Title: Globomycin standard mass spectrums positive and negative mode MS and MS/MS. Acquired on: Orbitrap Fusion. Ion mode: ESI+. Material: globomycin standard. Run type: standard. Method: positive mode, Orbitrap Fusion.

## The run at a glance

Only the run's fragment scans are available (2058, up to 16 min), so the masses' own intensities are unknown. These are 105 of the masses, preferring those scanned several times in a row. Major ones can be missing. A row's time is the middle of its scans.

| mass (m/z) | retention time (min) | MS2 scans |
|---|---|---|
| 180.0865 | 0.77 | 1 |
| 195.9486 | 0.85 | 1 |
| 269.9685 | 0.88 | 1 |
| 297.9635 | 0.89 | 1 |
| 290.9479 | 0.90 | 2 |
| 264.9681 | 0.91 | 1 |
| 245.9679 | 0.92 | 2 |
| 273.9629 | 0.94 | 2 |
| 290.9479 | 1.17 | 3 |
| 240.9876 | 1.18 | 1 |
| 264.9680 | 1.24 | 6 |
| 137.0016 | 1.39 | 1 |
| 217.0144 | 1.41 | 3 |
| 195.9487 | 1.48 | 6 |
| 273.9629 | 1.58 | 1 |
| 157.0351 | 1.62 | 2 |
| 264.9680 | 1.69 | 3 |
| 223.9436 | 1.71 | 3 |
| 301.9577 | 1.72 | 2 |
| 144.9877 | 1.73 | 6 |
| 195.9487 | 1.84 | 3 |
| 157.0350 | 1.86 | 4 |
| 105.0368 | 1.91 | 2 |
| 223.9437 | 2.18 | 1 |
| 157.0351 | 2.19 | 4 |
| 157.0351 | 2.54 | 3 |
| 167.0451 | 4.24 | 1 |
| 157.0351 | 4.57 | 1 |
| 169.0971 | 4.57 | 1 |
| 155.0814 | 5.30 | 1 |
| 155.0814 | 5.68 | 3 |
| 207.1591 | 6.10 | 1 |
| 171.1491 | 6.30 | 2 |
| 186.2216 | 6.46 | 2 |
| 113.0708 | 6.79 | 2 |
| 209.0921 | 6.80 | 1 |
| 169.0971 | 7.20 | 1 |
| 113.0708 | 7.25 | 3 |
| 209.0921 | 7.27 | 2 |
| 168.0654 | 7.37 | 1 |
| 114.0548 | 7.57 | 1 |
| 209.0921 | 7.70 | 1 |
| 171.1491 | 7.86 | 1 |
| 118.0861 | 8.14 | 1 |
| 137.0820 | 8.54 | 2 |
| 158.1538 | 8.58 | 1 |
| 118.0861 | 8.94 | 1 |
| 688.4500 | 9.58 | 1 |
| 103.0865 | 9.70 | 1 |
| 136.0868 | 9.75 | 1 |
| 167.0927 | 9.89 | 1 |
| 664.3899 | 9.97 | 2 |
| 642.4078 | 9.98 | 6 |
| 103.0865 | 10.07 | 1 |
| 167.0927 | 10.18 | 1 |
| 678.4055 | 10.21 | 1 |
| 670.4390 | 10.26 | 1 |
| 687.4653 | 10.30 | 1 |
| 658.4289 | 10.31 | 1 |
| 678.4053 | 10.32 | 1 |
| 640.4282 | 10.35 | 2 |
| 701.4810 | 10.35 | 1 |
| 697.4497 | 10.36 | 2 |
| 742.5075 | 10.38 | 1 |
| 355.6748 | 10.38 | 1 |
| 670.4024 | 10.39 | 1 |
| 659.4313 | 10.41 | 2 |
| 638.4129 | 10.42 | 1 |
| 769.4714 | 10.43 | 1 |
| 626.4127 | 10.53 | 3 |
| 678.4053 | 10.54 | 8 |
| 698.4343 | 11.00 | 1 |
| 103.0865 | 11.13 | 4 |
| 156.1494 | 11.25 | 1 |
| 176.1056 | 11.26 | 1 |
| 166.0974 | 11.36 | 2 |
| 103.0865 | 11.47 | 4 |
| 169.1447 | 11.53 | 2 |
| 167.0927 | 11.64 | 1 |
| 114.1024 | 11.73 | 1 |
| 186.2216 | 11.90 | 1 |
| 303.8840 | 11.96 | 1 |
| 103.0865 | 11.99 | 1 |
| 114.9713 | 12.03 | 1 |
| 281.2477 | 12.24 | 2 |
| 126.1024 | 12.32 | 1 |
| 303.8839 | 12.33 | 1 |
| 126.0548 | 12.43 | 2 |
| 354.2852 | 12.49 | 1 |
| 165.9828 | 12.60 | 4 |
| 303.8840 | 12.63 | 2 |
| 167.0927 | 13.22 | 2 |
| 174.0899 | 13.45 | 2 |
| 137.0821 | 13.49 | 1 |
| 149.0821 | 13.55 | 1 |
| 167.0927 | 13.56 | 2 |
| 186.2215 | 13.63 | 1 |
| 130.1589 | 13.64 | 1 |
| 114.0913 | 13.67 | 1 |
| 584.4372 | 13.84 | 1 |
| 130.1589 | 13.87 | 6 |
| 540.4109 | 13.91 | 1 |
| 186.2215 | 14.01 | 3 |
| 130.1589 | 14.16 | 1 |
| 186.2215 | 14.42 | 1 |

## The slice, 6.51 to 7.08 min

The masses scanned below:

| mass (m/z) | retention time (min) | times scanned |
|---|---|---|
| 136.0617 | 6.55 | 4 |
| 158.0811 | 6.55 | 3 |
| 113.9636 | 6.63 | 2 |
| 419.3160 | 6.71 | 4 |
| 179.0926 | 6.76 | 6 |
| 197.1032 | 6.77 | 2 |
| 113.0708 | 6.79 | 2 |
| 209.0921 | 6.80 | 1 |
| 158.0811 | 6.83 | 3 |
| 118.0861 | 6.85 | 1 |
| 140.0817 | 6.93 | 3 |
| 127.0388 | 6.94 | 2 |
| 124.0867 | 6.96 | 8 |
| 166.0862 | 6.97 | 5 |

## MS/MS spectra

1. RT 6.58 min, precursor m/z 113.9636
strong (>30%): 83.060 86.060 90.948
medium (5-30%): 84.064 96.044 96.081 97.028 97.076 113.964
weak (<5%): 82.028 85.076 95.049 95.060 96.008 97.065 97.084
Unassigned.

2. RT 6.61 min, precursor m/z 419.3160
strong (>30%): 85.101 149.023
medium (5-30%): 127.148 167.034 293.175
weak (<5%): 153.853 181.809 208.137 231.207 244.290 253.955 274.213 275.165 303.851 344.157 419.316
[M+H]+ of C26H42O4; probably Diisononyl phthalate, CC(C)CCCCCCOC(=O)c1ccccc1C(=O)OCCCCCCC(C)C or a near isomer. (p = 0.84). Likely class: Benzene and substituted derivatives.
Possible structures for C26H42O4 [M+H]+ (probability):
  Diisononyl phthalate, CC(C)CCCCCCOC(=O)c1ccccc1C(=O)OCCCCCCC(C)C 36%
  Bis(3,5,5-trimethylhexyl) phthalate, CC(CCOC(=O)c1ccccc1C(=O)OCCC(C)CC(C)(C)C)CC(C)(C)C 8%
  other 56%
Peak assignments:
  85.101 = C6H13+
  127.148 = C9H19+
  149.023 = C8H5O3+
  167.034 = C8H7O4+
  293.175 = C17H25O4+
  419.316 = C26H43O4+ (precursor)

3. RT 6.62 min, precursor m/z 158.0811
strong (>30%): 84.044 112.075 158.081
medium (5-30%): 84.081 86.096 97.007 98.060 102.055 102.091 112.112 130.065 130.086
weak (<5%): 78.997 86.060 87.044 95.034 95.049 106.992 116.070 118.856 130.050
Ion formula C7H12NO3+; adduct and structure open. (p = 1.00). Likely class: Carboxylic acids and derivatives.
Possible structures (probability):
  2-(ethylamino)pentanedioic acid, CCNC(CCC(=O)O)C(=O)O as [M+H-H2O]+ 10%
  1-ethyl-5-oxopyrrolidine-2-carboxylic acid, CCN1C(=O)CCC1C(=O)O as [M+H]+ 6%
  other 84%
Peak assignments:
  84.044 = C4H6NO+
  84.081 = C5H10N+
  86.096 = C5H12N+
  98.060 = C5H8NO+
  102.055 = C4H8NO2+
  102.091 = C5H12NO+
  112.075 = C6H10NO+
  130.050 = C5H8NO3+
  130.086 = C6H12NO2+
  158.081 = C7H12NO3+ (precursor)

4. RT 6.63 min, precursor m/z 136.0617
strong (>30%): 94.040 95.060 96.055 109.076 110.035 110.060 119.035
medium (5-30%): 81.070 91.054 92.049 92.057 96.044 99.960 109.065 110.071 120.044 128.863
Ion formula probably C5H6N5+. Some main peaks are unassigned, so the spectrum may be mixed.

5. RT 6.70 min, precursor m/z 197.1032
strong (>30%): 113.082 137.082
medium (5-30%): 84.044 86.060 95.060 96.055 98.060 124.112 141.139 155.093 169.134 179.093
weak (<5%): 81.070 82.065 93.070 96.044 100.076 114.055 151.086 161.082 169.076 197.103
C8H13N4O2+; most likely C8H12N4O2 as [M+H]+. No structure assigned. (p = 0.88).
Peak assignments:
  81.070 = C6H9+
  84.044 = C4H6NO+
  86.060 = C4H8NO+
  95.060 = C5H7N2+
  96.055 = C4H6N3+
  98.060 = C5H8NO+
  113.082 = C4H9N4+
  137.082 = C6H9N4+
  155.093 = C6H11N4O+
  179.093 = C8H11N4O+
  197.103 = C8H13N4O2+ (precursor)

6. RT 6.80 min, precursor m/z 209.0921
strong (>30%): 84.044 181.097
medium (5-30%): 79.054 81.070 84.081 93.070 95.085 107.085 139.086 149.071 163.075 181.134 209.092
Ion formula C10H13N2O3+; adduct and structure open. (p = 0.97). Likely class: Carboxylic acids and derivatives.
Possible structures for C10H14N2O4 [M+H-H2O]+ (probability):
  Cyclo(Pro-Glu), O=C(O)CCC1NC(=O)C2CCCN2C1=O 39%
  PyroGlu-Pro, O=C1CCC(C(=O)N2CCCC2C(=O)O)N1 5%
  other 56%
Peak assignments:
  79.054 = C6H7+
  81.070 = C6H9+
  84.044 = C4H6NO+
  84.081 = C5H10N+
  93.070 = C7H9+
  95.085 = C7H11+
  107.085 = C8H11+
  139.086 = C7H11N2O+
  149.071 = C8H9N2O+
  181.097 = C9H13N2O2+
  209.092 = C10H13N2O3+ (precursor)

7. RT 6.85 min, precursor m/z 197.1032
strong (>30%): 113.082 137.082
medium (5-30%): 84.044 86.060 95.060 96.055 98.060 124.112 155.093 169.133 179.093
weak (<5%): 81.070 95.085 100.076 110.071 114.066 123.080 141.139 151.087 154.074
C8H13N4O2+; most likely C8H12N4O2 as [M+H]+. No structure assigned. (p = 0.96).
Peak assignments:
  84.044 = C4H6NO+
  86.060 = C4H8NO+
  95.060 = C5H7N2+
  96.055 = C4H6N3+
  98.060 = C5H8NO+
  113.082 = C4H9N4+
  137.082 = C6H9N4+
  155.093 = C6H11N4O+
  179.093 = C8H11N4O+

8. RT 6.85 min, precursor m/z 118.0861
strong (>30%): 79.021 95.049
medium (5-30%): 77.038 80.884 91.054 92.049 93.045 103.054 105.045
Ion formula C5H12NO2+; adduct and structure open. Some main peaks are unassigned, so the spectrum may be mixed.

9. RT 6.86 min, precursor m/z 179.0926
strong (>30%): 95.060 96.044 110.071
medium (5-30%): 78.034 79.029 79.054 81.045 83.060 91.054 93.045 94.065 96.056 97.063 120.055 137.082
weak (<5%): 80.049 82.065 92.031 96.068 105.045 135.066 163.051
C8H11N4O+; most likely C8H10N4O as [M+H]+. No structure assigned. (p = 0.94).
Peak assignments:
  78.034 = C5H4N+
  79.029 = C4H3N2+
  79.054 = C6H7+
  80.049 = C5H6N+
  81.045 = C4H5N2+
  82.065 = C5H8N+
  83.060 = C4H7N2+
  93.045 = C5H5N2+
  94.065 = C6H8N+
  95.060 = C5H7N2+
  96.044 = C5H6NO+
  96.056 = C4H6N3+
  105.045 = C6H5N2+
  110.071 = C5H8N3+
  120.055 = C6H6N3+
  137.082 = C6H9N4+

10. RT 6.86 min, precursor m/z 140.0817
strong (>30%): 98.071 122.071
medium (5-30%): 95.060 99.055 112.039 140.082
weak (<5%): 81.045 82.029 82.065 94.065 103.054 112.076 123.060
C6H10N3O+; most likely C6H9N3O as [M+H]+. No structure assigned. (p = 0.91). Likely class: Organonitrogen compounds.
Possible structures for C6H9N3O [M+H]+ (probability):
  N-(2-methylpyrazol-3-yl)acetamide, CC(=O)Nc1ccnn1C 21%
  4-Amino-5-hydroxymethyl-2-methylpyrimidine, Cc1ncc(CO)c(=N)[nH]1 6%
  other 73%
Peak assignments:
  81.045 = C4H5N2+
  95.060 = C5H7N2+
  98.071 = C4H8N3+
  99.055 = C4H7N2O+
  122.071 = C6H8N3+
  140.082 = C6H10N3O+ (precursor)

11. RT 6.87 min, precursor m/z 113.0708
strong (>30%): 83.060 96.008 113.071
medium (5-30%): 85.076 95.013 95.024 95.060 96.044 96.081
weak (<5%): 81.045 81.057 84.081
Ion formula C5H9N2O+; adduct and structure open. (p = 0.99).
Peak assignments:
  83.060 = C4H7N2+
  85.076 = C4H9N2+
  95.060 = C5H7N2+
  96.044 = C5H6NO+
  113.071 = C5H9N2O+ (precursor)

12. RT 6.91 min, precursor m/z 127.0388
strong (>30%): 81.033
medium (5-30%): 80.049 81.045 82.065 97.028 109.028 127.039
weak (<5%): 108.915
Ion formula C6H7O3+; adduct and structure open. (p = 1.00).
Peak assignments:
  81.033 = C5H5O+
  97.028 = C5H5O2+
  109.028 = C6H5O2+
  127.039 = C6H7O3+ (precursor)

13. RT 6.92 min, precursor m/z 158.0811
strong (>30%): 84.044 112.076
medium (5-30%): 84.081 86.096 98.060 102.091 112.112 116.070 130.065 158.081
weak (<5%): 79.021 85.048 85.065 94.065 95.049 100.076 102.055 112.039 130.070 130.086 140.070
Ion formula C7H12NO3+; adduct and structure open. (p = 1.00). Likely class: Carboxylic acids and derivatives.
Possible structures (probability):
  2-(ethylamino)pentanedioic acid, CCNC(CCC(=O)O)C(=O)O as [M+H-H2O]+ 10%
  1-ethyl-5-oxopyrrolidine-2-carboxylic acid, CCN1C(=O)CCC1C(=O)O as [M+H]+ 6%
  other 84%
Peak assignments:
  84.044 = C4H6NO+
  84.081 = C5H10N+
  86.096 = C5H12N+
  98.060 = C5H8NO+
  102.091 = C5H12NO+
  112.076 = C6H10NO+
  116.070 = C5H10NO2+
  130.086 = C6H12NO2+
  158.081 = C7H12NO3+ (precursor)

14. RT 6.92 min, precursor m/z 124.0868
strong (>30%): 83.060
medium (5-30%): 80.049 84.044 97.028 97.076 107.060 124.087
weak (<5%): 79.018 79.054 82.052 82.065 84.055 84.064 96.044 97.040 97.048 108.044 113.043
Ion formula C6H10N3+; adduct and structure open. (p = 1.00).
Peak assignments:
  80.049 = C5H6N+
  82.065 = C5H8N+
  83.060 = C4H7N2+
  97.076 = C5H9N2+
  107.060 = C6H7N2+
  124.087 = C6H10N3+ (precursor)

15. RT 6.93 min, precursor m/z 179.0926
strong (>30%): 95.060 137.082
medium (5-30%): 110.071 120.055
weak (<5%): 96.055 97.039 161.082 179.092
Ion formula C8H11N4O+; adduct and structure open. (p = 1.00).
Peak assignments:
  95.060 = C5H7N2+
  96.055 = C4H6N3+
  110.071 = C5H8N3+
  120.055 = C6H6N3+
  137.082 = C6H9N4+
  161.082 = C8H9N4+
  179.092 = C8H11N4O+ (precursor)

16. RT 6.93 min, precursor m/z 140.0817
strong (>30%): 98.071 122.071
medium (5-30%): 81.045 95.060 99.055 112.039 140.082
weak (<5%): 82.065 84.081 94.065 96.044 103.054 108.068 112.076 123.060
C6H10N3O+; most likely C6H9N3O as [M+H]+. No structure assigned. (p = 0.92).
Possible structures for C6H9N3O [M+H]+ (probability):
  N-(2-methylpyrazol-3-yl)acetamide, CC(=O)Nc1ccnn1C 21%
  4-Amino-5-hydroxymethyl-2-methylpyrimidine, Cc1ncc(CO)c(=N)[nH]1 6%
  other 73%
Peak assignments:
  81.045 = C4H5N2+
  95.060 = C5H7N2+
  98.071 = C4H8N3+
  99.055 = C4H7N2O+
  122.071 = C6H8N3+
  140.082 = C6H10N3O+ (precursor)

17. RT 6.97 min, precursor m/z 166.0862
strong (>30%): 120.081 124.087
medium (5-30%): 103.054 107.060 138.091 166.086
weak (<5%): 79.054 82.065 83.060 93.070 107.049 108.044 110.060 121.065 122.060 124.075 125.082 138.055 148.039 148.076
C9H12NO2+; most likely C9H11NO2 as [M+H]+. No structure assigned. (p = 1.00).
Possible structures for C9H11NO2 [M+H]+ (probability):
  Phenylalanine, NC(Cc1ccccc1)C(=O)O 45%
  N-(1-hydroxy-2-phenylethyl)formamide, O=CNC(O)Cc1ccccc1 3%
  other 52%
Peak assignments:
  103.054 = C8H7+
  110.060 = C6H8NO+
  120.081 = C8H10N+
  121.065 = C8H9O+
  124.075 = C7H10NO+
  138.055 = C7H8NO2+
  138.091 = C8H12NO+
  148.076 = C9H10NO+
  166.086 = C9H12NO2+ (precursor)

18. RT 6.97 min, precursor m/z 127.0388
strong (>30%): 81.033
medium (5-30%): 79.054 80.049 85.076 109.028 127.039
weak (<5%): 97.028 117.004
Ion formula C6H7O3+; adduct and structure open. (p = 1.00).
Peak assignments:
  81.033 = C5H5O+
  97.028 = C5H5O2+
  109.028 = C6H5O2+
  127.039 = C6H7O3+ (precursor)

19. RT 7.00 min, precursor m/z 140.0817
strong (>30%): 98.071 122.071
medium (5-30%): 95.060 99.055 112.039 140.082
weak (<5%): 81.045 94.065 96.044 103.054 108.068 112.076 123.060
C6H10N3O+; most likely C6H9N3O as [M+H]+. No structure assigned. (p = 0.92). Likely class: Organonitrogen compounds.
Possible structures for C6H9N3O [M+H]+ (probability):
  N-(2-methylpyrazol-3-yl)acetamide, CC(=O)Nc1ccnn1C 21%
  4-Amino-5-hydroxymethyl-2-methylpyrimidine, Cc1ncc(CO)c(=N)[nH]1 6%
  other 73%
Peak assignments:
  81.045 = C4H5N2+
  95.060 = C5H7N2+
  98.071 = C4H8N3+
  99.055 = C4H7N2O+
  122.071 = C6H8N3+
  140.082 = C6H10N3O+ (precursor)

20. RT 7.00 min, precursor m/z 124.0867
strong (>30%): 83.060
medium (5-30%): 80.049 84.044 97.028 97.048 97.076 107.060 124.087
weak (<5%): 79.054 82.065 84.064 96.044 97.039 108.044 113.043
Ion formula C6H10N3+; adduct and structure open. (p = 1.00).
Peak assignments:
  80.049 = C5H6N+
  82.065 = C5H8N+
  83.060 = C4H7N2+
  97.076 = C5H9N2+
  107.060 = C6H7N2+
  124.087 = C6H10N3+ (precursor)

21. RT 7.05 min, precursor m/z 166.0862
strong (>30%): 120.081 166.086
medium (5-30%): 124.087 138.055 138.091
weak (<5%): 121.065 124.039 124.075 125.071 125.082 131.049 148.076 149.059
C9H12NO2+; most likely C9H11NO2 as [M+H]+. No structure assigned. (p = 0.93).
Possible structures for C9H11NO2 [M+H]+ (probability):
  Phenylalanine, NC(Cc1ccccc1)C(=O)O 18%
  other 82%
Peak assignments:
  120.081 = C8H10N+
  124.075 = C7H10NO+
  138.055 = C7H8NO2+
  138.091 = C8H12NO+
  166.086 = C9H12NO2+ (precursor)

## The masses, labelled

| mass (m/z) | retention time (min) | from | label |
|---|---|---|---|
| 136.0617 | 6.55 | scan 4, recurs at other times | tentatively C5H6N5+ (the spectrum may be mixed) (perhaps background, or a peak's tail) |
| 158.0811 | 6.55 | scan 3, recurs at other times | C7H12NO3+ (perhaps background, or a peak's tail) |
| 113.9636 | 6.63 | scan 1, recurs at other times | not assigned (perhaps background, or a peak's tail) |
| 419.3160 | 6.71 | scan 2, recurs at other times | likely Diisononyl phthalate or an isomer, C26H42O4 [M+H]+, usually a lab contaminant (perhaps background, or a peak's tail) |
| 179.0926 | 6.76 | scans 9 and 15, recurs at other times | probably C8H10N4O [M+H]+ (perhaps background, or a peak's tail) |
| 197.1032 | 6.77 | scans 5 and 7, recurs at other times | probably C8H12N4O2 [M+H]+ (perhaps background, or a peak's tail) |
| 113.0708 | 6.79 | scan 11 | C5H9N2O+ |
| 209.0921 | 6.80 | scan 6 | C10H13N2O3+ |
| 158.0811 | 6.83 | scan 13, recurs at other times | C7H12NO3+ (perhaps background, or a peak's tail) |
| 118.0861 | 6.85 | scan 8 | probably C5H12NO2+ (the spectrum may be mixed) |
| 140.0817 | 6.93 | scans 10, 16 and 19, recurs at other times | probably C6H9N3O [M+H]+ (perhaps background, or a peak's tail) |
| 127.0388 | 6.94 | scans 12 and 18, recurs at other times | C6H7O3+ (perhaps background, or a peak's tail) |
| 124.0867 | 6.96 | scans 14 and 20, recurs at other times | C6H10N3+ (perhaps background, or a peak's tail) |
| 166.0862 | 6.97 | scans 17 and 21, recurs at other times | probably C9H11NO2 [M+H]+ (perhaps background, or a peak's tail) |